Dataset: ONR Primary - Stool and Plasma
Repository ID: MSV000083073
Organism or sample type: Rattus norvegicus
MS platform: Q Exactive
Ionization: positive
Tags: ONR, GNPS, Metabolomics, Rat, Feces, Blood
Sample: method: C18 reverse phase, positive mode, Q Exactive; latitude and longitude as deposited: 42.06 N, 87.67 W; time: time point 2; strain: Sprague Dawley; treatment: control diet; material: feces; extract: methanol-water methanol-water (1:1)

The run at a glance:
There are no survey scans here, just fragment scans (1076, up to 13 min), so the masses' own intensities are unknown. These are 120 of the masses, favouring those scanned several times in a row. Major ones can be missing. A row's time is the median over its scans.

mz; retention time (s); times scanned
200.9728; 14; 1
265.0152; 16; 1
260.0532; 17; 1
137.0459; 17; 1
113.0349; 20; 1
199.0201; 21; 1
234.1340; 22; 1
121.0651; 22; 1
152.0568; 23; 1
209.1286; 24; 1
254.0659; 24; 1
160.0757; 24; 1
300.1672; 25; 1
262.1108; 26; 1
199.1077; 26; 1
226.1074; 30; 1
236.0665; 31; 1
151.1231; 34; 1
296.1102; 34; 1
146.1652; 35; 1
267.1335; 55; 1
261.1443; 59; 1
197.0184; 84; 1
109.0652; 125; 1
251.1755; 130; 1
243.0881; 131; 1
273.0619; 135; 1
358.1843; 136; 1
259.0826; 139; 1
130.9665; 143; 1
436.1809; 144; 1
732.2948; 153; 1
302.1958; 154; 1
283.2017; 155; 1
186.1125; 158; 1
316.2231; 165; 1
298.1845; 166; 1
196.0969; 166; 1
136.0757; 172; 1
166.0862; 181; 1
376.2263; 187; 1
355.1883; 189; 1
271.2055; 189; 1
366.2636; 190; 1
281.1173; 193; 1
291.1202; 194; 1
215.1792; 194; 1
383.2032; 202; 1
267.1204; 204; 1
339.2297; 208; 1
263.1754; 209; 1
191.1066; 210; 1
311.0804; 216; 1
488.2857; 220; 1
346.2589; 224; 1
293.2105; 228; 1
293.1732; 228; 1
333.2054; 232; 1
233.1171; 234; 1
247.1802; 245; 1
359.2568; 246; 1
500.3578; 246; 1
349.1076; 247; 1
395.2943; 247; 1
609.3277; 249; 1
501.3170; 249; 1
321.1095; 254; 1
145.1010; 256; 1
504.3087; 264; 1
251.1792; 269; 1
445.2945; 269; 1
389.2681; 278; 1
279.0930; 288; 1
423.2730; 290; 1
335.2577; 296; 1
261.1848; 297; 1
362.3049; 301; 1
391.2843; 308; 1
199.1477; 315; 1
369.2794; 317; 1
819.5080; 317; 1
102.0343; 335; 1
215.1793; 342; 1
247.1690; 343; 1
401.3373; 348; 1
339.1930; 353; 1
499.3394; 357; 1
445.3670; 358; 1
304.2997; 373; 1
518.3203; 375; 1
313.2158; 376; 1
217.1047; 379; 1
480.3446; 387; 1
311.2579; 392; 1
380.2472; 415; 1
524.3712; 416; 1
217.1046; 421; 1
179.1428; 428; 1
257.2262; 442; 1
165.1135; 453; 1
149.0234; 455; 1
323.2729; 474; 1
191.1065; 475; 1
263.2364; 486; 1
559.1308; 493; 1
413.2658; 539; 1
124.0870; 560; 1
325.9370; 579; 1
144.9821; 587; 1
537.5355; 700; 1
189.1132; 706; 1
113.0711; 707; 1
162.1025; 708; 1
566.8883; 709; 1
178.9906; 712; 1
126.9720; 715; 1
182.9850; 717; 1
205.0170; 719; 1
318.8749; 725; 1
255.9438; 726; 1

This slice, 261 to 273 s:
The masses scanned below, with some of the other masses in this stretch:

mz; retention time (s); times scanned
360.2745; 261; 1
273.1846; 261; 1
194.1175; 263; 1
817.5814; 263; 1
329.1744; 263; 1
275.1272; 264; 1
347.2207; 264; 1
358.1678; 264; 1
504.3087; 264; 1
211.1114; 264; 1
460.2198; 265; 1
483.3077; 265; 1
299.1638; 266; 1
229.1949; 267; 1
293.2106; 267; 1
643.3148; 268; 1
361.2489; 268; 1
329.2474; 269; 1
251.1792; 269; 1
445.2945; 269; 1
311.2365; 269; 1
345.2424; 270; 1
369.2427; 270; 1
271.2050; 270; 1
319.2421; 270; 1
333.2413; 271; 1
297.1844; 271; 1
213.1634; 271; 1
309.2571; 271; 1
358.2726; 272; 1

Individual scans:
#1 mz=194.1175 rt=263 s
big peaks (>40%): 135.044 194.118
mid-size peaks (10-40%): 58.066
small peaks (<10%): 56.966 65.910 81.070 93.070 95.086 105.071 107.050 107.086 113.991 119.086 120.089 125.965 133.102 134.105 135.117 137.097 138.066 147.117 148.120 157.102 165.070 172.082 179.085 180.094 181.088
C11H16NO2+; most likely C11H15NO2 as [M+H]+. No structure assigned. Estimated probability 0.87.
Peak formulas, by exact mass:
58.066 C3H8N+
81.070 C6H9+
93.070 C7H9+
105.071 C8H9+ loss of C3H7NO2
107.050 C7H7O+ loss of C4H9NO
107.086 C8H11+ loss of C3H5NO2
119.086 C9H11+ loss of C2H5NO2
133.102 C10H13+ loss of CH3NO2
135.044 C8H7O2+ loss of C3H9N
135.117 C10H15+ loss of CHNO2
194.118 C11H16NO2+ (precursor)

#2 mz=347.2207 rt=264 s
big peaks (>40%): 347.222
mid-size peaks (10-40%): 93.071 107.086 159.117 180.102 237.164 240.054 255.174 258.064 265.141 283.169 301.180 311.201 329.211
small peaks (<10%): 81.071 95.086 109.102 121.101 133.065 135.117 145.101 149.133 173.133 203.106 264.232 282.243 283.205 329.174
The ion is C21H31O4+. Estimated probability 0.93.
Peak formulas, by exact mass:
81.071 C6H9+
93.071 C7H9+
95.086 C7H11+
107.086 C8H11+
109.102 C8H13+
121.101 C9H13+
133.065 C9H9O+
135.117 C10H15+
145.101 C11H13+
149.133 C11H17+
159.117 C12H15+
173.133 C13H17+
203.106 C13H15O2+
237.164 C18H21+
255.174 C18H23O+ loss of C3H8O3
283.169 C19H23O2+
301.180 C19H25O3+ loss of C2H6O
311.201 C21H27O2+ loss of 2 H2O
329.211 C21H29O3+ loss of H2O
347.222 C21H31O4+ (precursor)

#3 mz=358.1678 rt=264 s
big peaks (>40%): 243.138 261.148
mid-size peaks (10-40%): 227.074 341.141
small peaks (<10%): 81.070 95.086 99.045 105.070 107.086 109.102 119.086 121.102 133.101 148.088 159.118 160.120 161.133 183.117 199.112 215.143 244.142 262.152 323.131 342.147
The ion is C17H28NO5S+. Estimated probability 0.97.
Peak formulas, by exact mass:
95.086 C7H11+
99.045 C5H7O2+
133.101 C10H13+
199.112 C14H15O+
215.143 C15H19O+
227.074 C11H15O3S+
243.138 C16H19O2+
261.148 C16H21O3+
341.141 C17H25O5S+ loss of NH3

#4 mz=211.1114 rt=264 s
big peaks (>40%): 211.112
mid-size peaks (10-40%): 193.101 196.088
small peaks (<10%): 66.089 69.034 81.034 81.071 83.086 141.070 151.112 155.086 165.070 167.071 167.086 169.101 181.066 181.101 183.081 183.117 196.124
The ion is C15H15O+. Estimated probability 1.00.
Peak formulas, by exact mass:
69.034 C4H5O+
81.034 C5H5O+
81.071 C6H9+
141.070 C11H9+ loss of C4H6O
155.086 C12H11+ loss of C3H4O
165.070 C13H9+ loss of C2H6O
167.086 C13H11+ loss of C2H4O
169.101 C13H13+ loss of C2H2O
181.066 C13H9O+ loss of C2H6
181.101 C14H13+ loss of CH2O
183.081 C13H11O+ loss of C2H4
183.117 C14H15+ loss of CO
193.101 C15H13+ loss of H2O
196.088 C14H12O+•
211.112 C15H15O+ (precursor)

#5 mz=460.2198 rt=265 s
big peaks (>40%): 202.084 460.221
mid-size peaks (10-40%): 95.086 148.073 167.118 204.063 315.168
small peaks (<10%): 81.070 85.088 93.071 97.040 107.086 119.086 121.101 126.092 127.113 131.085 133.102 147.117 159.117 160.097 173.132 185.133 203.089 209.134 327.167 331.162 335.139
By mass alone: 173.132 C13H17+, 167.118 C9H15N2O+, 160.097 C7H14NO3+, 159.117 C12H15+, 147.117 C11H15+, 133.102 C10H13+, 126.092 C7H12NO+, 121.101 C9H13+, 119.086 C9H11+, 107.086 C8H11+, 97.040 C4H5N2O+, 95.086 C7H11+, 93.071 C7H9+, 81.070 C6H9+.

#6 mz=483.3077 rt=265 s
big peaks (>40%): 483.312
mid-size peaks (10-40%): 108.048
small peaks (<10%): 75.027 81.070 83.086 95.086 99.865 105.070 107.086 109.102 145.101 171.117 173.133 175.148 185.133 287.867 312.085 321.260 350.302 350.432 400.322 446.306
The ion is C28H44NaO5+. Another ion of the same compound would help confirm this.

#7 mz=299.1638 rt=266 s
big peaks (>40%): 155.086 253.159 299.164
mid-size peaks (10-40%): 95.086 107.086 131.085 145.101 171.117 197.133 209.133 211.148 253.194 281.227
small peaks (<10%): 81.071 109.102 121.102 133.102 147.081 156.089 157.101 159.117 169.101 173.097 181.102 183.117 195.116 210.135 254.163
The ion is C19H23O3+. Estimated probability 1.00.
Peak formulas, by exact mass:
81.071 C6H9+
95.086 C7H11+
107.086 C8H11+
109.102 C8H13+
121.102 C9H13+
131.085 C10H11+
133.102 C10H13+
145.101 C11H13+
147.081 C10H11O+
155.086 C12H11+
157.101 C12H13+
159.117 C12H15+
169.101 C13H13+
171.117 C13H15+
173.097 C12H13O+
181.102 C14H13+
183.117 C14H15+
197.133 C15H17+
209.133 C16H17+ loss of C3H6O3
211.148 C16H19+ loss of C3H4O3
253.159 C18H21O+ loss of CH2O2
299.164 C19H23O3+ (precursor)

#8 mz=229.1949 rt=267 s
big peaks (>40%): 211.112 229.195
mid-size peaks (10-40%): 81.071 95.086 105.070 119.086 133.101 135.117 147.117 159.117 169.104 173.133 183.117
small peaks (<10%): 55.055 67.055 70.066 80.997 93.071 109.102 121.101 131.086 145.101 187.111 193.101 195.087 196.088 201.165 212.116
The ion is C17H25+. Estimated probability 0.99.
Peak formulas, by exact mass:
55.055 C4H7+
67.055 C5H7+
81.071 C6H9+
93.071 C7H9+
95.086 C7H11+
105.070 C8H9+
109.102 C8H13+
119.086 C9H11+
121.101 C9H13+
131.086 C10H11+ loss of C7H14
133.101 C10H13+ loss of C7H12
135.117 C10H15+ loss of C7H10
145.101 C11H13+ loss of C6H12
147.117 C11H15+ loss of C6H10
159.117 C12H15+ loss of C5H10
173.133 C13H17+ loss of C4H8
229.195 C17H25+ (precursor)

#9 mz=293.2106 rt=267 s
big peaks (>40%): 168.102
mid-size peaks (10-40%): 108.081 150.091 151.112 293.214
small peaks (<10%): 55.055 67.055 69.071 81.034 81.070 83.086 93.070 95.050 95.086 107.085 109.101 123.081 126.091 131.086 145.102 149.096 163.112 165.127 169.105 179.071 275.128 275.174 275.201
The ion is C18H29O3+. Some main peaks are unassigned, so the spectrum may be mixed.

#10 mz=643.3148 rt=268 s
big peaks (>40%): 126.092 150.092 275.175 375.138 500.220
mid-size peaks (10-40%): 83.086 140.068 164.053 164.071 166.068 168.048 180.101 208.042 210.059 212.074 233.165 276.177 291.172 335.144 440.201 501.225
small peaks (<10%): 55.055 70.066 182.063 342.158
C33H47N4O7S+; most likely C33H46N4O7S as [M+H]+. No structure assigned. Estimated probability 0.76.
Peak formulas, by exact mass:
55.055 C4H7+
70.066 C4H8N+
83.086 C6H11+
126.092 C7H12NO+
150.092 C9H12NO+
164.053 C9H10NS+
164.071 C9H10NO2+
166.068 C9H12NS+
168.048 C8H10NOS+
182.063 C9H12NOS+
210.059 C10H12NO2S+
212.074 C10H14NO2S+
233.165 C14H21N2O+
275.175 C16H23N2O2+
375.138 C19H23N2O4S+
440.201 C24H30N3O3S+

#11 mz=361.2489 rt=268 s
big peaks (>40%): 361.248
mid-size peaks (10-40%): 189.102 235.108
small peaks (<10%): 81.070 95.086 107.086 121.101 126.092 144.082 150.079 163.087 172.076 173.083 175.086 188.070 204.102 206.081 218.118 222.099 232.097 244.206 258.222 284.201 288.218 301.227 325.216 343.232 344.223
C21H33N2O3+ fits the precursor's mass; [M+H]+ of C21H32N2O3. Structure not assigned.
Peak formulas, by exact mass:
81.070 C6H9+
95.086 C7H11+
107.086 C8H11+
121.101 C9H13+
126.092 C7H12NO+
144.082 C10H10N+
150.079 C8H10N2O+•
163.087 C9H11N2O+
172.076 C11H10NO+
173.083 C11H11NO+•
175.086 C10H11N2O+
188.070 C11H10NO2+
189.102 C11H13N2O+
204.102 C12H14NO2+
206.081 C11H12NO3+
218.118 C13H16NO2+
232.097 C13H14NO3+
235.108 C12H15N2O3+
244.206 C17H26N+
258.222 C18H28N+
284.201 C19H26NO+ loss of C2H7NO2
301.227 C19H29N2O+ loss of C2H4O2
344.223 C21H30NO3+ loss of NH3
361.248 C21H33N2O3+ (precursor)

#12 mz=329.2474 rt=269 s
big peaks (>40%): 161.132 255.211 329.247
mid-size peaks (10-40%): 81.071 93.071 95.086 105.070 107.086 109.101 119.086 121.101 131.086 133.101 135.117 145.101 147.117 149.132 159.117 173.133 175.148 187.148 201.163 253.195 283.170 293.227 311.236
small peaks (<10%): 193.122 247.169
The ion is C22H33O2+. Estimated probability 1.00. Class: Steroids and steroid derivatives.
Peak formulas, by exact mass:
81.071 C6H9+
93.071 C7H9+
95.086 C7H11+
105.070 C8H9+
107.086 C8H11+
109.101 C8H13+
119.086 C9H11+
121.101 C9H13+
131.086 C10H11+
133.101 C10H13+
135.117 C10H15+
145.101 C11H13+
147.117 C11H15+
149.132 C11H17+
159.117 C12H15+
161.132 C12H17+
173.133 C13H17+
175.148 C13H19+
187.148 C14H19+
193.122 C12H17O2+
201.163 C15H21+
247.169 C16H23O2+ loss of C6H10
253.195 C19H25+ loss of C3H8O2
255.211 C19H27+ loss of C3H6O2
293.227 C22H29+ loss of 2 H2O
329.247 C22H33O2+ (precursor)

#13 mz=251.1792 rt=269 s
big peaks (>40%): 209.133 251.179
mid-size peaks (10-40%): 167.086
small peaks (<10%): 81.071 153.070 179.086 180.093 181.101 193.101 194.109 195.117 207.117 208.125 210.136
The ion is C19H23+. Estimated probability 1.00.
Peak formulas, by exact mass:
167.086 C13H11+ loss of C6H12
181.101 C14H13+ loss of C5H10
193.101 C15H13+ loss of C4H10
208.125 C16H16+•
209.133 C16H17+ loss of C3H6
251.179 C19H23+ (precursor)

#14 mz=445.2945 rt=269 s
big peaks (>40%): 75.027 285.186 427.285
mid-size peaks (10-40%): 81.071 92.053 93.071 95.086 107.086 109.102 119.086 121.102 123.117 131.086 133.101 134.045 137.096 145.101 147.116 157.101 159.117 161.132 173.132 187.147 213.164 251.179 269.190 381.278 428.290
The ion is C27H41O5+. Estimated probability 0.99.
Peak formulas, by exact mass:
81.071 C6H9+
93.071 C7H9+
95.086 C7H11+
107.086 C8H11+
109.102 C8H13+
119.086 C9H11+
121.102 C9H13+
123.117 C9H15+
131.086 C10H11+
133.101 C10H13+
137.096 C9H13O+
145.101 C11H13+
147.116 C11H15+
157.101 C12H13+
159.117 C12H15+
161.132 C12H17+
173.132 C13H17+
213.164 C16H21+
251.179 C19H23+
269.190 C19H25O+
285.186 C19H25O2+
381.278 C26H37O2+ loss of CH2O2 + H2O
427.285 C27H39O4+ loss of H2O

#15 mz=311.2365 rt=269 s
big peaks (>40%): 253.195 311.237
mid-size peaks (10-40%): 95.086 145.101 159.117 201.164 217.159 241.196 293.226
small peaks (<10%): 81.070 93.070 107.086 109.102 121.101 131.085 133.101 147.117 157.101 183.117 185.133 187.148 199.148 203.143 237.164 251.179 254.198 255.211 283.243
The ion is C22H31O+. Estimated probability 0.99.
Peak formulas, by exact mass:
81.070 C6H9+
93.070 C7H9+
95.086 C7H11+
107.086 C8H11+
109.102 C8H13+
121.101 C9H13+
131.085 C10H11+
133.101 C10H13+
145.101 C11H13+
147.117 C11H15+
157.101 C12H13+
159.117 C12H15+
183.117 C14H15+
185.133 C14H17+
187.148 C14H19+
199.148 C15H19+
201.164 C15H21+
203.143 C14H19O+
217.159 C15H21O+ loss of C7H10
237.164 C18H21+ loss of C4H10O
241.196 C18H25+ loss of C4H6O
253.195 C19H25+ loss of C3H6O
255.211 C19H27+ loss of C3H4O
283.243 C21H31+ loss of CO
293.226 C22H29+ loss of H2O
311.237 C22H31O+ (precursor)

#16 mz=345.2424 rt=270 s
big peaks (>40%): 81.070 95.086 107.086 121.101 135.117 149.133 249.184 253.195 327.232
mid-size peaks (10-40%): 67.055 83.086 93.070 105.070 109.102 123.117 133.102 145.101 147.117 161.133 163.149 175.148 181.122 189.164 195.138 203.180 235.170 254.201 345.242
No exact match. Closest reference: ChenoDeoxyCholic acid, CC(CCC(=O)O)C1CCC2C3C(O)CC4CC(O)CCC4(C)C3CCC12C ([M+H-H2O]+ 375.2894), shifted by -30.0470 (-C2H6). That gives C22H33O3+. The formula is firmer than the structure.
Peak formulas, by exact mass:
67.055 C5H7+
81.070 C6H9+
83.086 C6H11+
93.070 C7H9+
95.086 C7H11+
105.070 C8H9+
107.086 C8H11+
109.102 C8H13+
121.101 C9H13+
123.117 C9H15+
133.102 C10H13+
135.117 C10H15+
145.101 C11H13+
147.117 C11H15+
149.133 C11H17+
161.133 C12H17+
163.149 C12H19+
175.148 C13H19+
181.122 C11H17O2+
189.164 C14H21+
195.138 C12H19O2+
327.232 C22H31O2+ loss of H2O
345.242 C22H33O3+ (precursor)

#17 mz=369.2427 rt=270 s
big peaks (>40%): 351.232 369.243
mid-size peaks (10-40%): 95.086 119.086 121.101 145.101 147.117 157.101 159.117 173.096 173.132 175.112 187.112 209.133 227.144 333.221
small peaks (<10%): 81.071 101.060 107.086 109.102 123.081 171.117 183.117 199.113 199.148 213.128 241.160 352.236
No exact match. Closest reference: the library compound, CC(CCC(=O)O)C1CCC2C3C(=O)CC4CC(=O)CCC4(C)C3CCC12C ([M+H-H2O]+ 371.2581), shifted by -2.0157 (-H2). Ion formula C24H33O3+. The scaffold is a hypothesis.
Peak formulas, by exact mass:
107.086 C8H11+
109.102 C8H13+
119.086 C9H11+
121.101 C9H13+
123.081 C8H11O+
145.101 C11H13+
147.117 C11H15+
157.101 C12H13+
159.117 C12H15+
171.117 C13H15+
173.096 C12H13O+
175.112 C12H15O+
183.117 C14H15+
187.112 C13H15O+
199.113 C14H15O+
199.148 C15H19+
209.133 C16H17+
227.144 C16H19O+
241.160 C17H21O+
333.221 C24H29O+ loss of 2 H2O
351.232 C24H31O2+ loss of H2O
369.243 C24H33O3+ (precursor)

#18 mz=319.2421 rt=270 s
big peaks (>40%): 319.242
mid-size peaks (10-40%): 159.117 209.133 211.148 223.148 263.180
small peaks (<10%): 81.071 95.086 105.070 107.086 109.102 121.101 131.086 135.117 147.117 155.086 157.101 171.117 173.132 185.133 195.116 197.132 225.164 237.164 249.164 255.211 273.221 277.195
Best ion formula, uncertain: C24H31+. Estimated probability 0.77.
Peak formulas, by exact mass:
81.071 C6H9+
95.086 C7H11+
105.070 C8H9+
107.086 C8H11+
109.102 C8H13+
121.101 C9H13+
131.086 C10H11+
135.117 C10H15+
147.117 C11H15+
155.086 C12H11+
157.101 C12H13+
159.117 C12H15+
171.117 C13H15+
173.132 C13H17+
185.133 C14H17+
195.116 C15H15+
197.132 C15H17+
209.133 C16H17+
211.148 C16H19+
223.148 C17H19+ loss of C7H12
225.164 C17H21+ loss of C7H10
237.164 C18H21+ loss of C6H10
249.164 C19H21+ loss of C5H10
255.211 C19H27+ loss of C5H4
263.180 C20H23+ loss of C4H8
277.195 C21H25+ loss of C3H6
319.242 C24H31+ (precursor)

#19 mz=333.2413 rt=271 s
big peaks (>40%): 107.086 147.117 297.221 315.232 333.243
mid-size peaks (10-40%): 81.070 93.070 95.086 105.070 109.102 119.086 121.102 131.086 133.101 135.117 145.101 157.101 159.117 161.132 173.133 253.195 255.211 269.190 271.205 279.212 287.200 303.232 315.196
C21H33O3+; most likely C21H32O3 as [M+H]+. No structure assigned. Estimated probability 0.86. Class: Steroids and steroid derivatives.
Peak formulas, by exact mass:
81.070 C6H9+
93.070 C7H9+
95.086 C7H11+
105.070 C8H9+
107.086 C8H11+
109.102 C8H13+
119.086 C9H11+
121.102 C9H13+
131.086 C10H11+
133.101 C10H13+
135.117 C10H15+
145.101 C11H13+
147.117 C11H15+
157.101 C12H13+
159.117 C12H15+
173.133 C13H17+
253.195 C19H25+
255.211 C19H27+ loss of C2H6O3
269.190 C19H25O+
271.205 C19H27O+ loss of C2H6O2
279.212 C21H27+ loss of 3 H2O
297.221 C21H29O+ loss of 2 H2O
303.232 C20H31O2+ loss of CH2O
315.232 C21H31O2+ loss of H2O
333.243 C21H33O3+ (precursor)

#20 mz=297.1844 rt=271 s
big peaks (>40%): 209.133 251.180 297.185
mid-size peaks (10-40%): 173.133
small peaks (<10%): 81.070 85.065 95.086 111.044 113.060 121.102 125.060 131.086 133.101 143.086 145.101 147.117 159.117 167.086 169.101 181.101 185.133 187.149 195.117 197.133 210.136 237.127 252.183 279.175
C20H25O2+; most likely C20H24O2 as [M+H]+. No structure assigned. Estimated probability 0.93.
Peak formulas, by exact mass:
81.070 C6H9+
85.065 C5H9O+
95.086 C7H11+
111.044 C6H7O2+
113.060 C6H9O2+
121.102 C9H13+
125.060 C7H9O2+
131.086 C10H11+
133.101 C10H13+
143.086 C11H11+
145.101 C11H13+
147.117 C11H15+
159.117 C12H15+
167.086 C13H11+
169.101 C13H13+
173.133 C13H17+
181.101 C14H13+
185.133 C14H17+
187.149 C14H19+
195.117 C15H15+
197.133 C15H17+
209.133 C16H17+ loss of C4H8O2
237.127 C17H17O+ loss of C3H8O
251.180 C19H23+ loss of CH2O2
279.175 C20H23O+ loss of H2O
297.185 C20H25O2+ (precursor)
Candidates for C20H24O2 [M+H]+, with the chance of each:
CC(C)c1ccc2c(c1)CCC1C3=C(CCC21C)C(=O)OC3 0.44
other 0.56

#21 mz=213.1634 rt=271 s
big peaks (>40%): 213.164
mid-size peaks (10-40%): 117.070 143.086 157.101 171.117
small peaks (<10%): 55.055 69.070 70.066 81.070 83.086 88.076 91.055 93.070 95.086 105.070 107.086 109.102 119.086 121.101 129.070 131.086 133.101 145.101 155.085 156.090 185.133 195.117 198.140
Losses from the precursor: C2H4 to 185.133, C3H6 to 171.117, C4H8 to 157.101, C5H8 to 145.101. By mass alone: 171.117 C13H15+, 157.101 C12H13+, 155.085 C12H11+, 145.101 C11H13+, 143.086 C11H11+, 133.101 C10H13+, 131.086 C10H11+, 129.070 C10H9+, 121.101 C9H13+, 119.086 C9H11+, 117.070 C9H9+, 109.102 C8H13+, 107.086 C8H11+, 105.070 C8H9+, 95.086 C7H11+, 93.070 C7H9+, 91.055 C7H7+, 83.086 C6H11+, 81.070 C6H9+, 69.070 C5H9+.

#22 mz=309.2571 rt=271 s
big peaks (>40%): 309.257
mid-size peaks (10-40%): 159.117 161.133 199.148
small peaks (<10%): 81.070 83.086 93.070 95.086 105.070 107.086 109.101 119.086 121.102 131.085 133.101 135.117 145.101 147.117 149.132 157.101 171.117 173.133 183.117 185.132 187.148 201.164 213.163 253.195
Best ion formula, uncertain: C23H33+. This spectrum alone may not be enough to confirm it. Estimated probability 0.53.
Peak formulas, by exact mass:
81.070 C6H9+
83.086 C6H11+
93.070 C7H9+
95.086 C7H11+
105.070 C8H9+
107.086 C8H11+
109.101 C8H13+
119.086 C9H11+
121.102 C9H13+
131.085 C10H11+
133.101 C10H13+
135.117 C10H15+
145.101 C11H13+
147.117 C11H15+
149.132 C11H17+
157.101 C12H13+
159.117 C12H15+
161.133 C12H17+
171.117 C13H15+
173.133 C13H17+
183.117 C14H15+
185.132 C14H17+
187.148 C14H19+
199.148 C15H19+
201.164 C15H21+
253.195 C19H25+ loss of C4H8
309.257 C23H33+ (precursor)

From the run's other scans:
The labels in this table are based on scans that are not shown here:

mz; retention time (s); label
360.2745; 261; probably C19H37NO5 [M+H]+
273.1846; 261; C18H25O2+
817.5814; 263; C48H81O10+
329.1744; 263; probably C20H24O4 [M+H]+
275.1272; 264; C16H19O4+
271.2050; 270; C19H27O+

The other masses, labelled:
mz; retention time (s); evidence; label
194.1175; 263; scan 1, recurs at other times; probably C11H15NO2 [M+H]+ (perhaps background, or a peak's tail)
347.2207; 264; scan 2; C21H31O4+
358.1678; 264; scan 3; C17H28NO5S+
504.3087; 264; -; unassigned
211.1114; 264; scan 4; C15H15O+
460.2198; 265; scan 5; unassigned
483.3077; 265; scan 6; probably C28H44NaO5+
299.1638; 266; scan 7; C19H23O3+
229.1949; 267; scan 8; C17H25+
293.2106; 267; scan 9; probably C18H29O3+ (the spectrum may be mixed)
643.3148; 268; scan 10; probably C33H46N4O7S [M+H]+
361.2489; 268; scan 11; probably C21H32N2O3 [M+H]+
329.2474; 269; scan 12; C22H33O2+
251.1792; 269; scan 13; C19H23+
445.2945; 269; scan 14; C27H41O5+
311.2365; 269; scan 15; C22H31O+
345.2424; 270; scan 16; C22H33O3+
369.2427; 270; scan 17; C24H33O3+
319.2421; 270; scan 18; tentatively C24H31+
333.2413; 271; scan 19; probably C21H32O3 [M+H]+
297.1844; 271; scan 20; probably C20H24O2 [M+H]+
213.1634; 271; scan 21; unassigned
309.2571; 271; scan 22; tentatively C23H33+
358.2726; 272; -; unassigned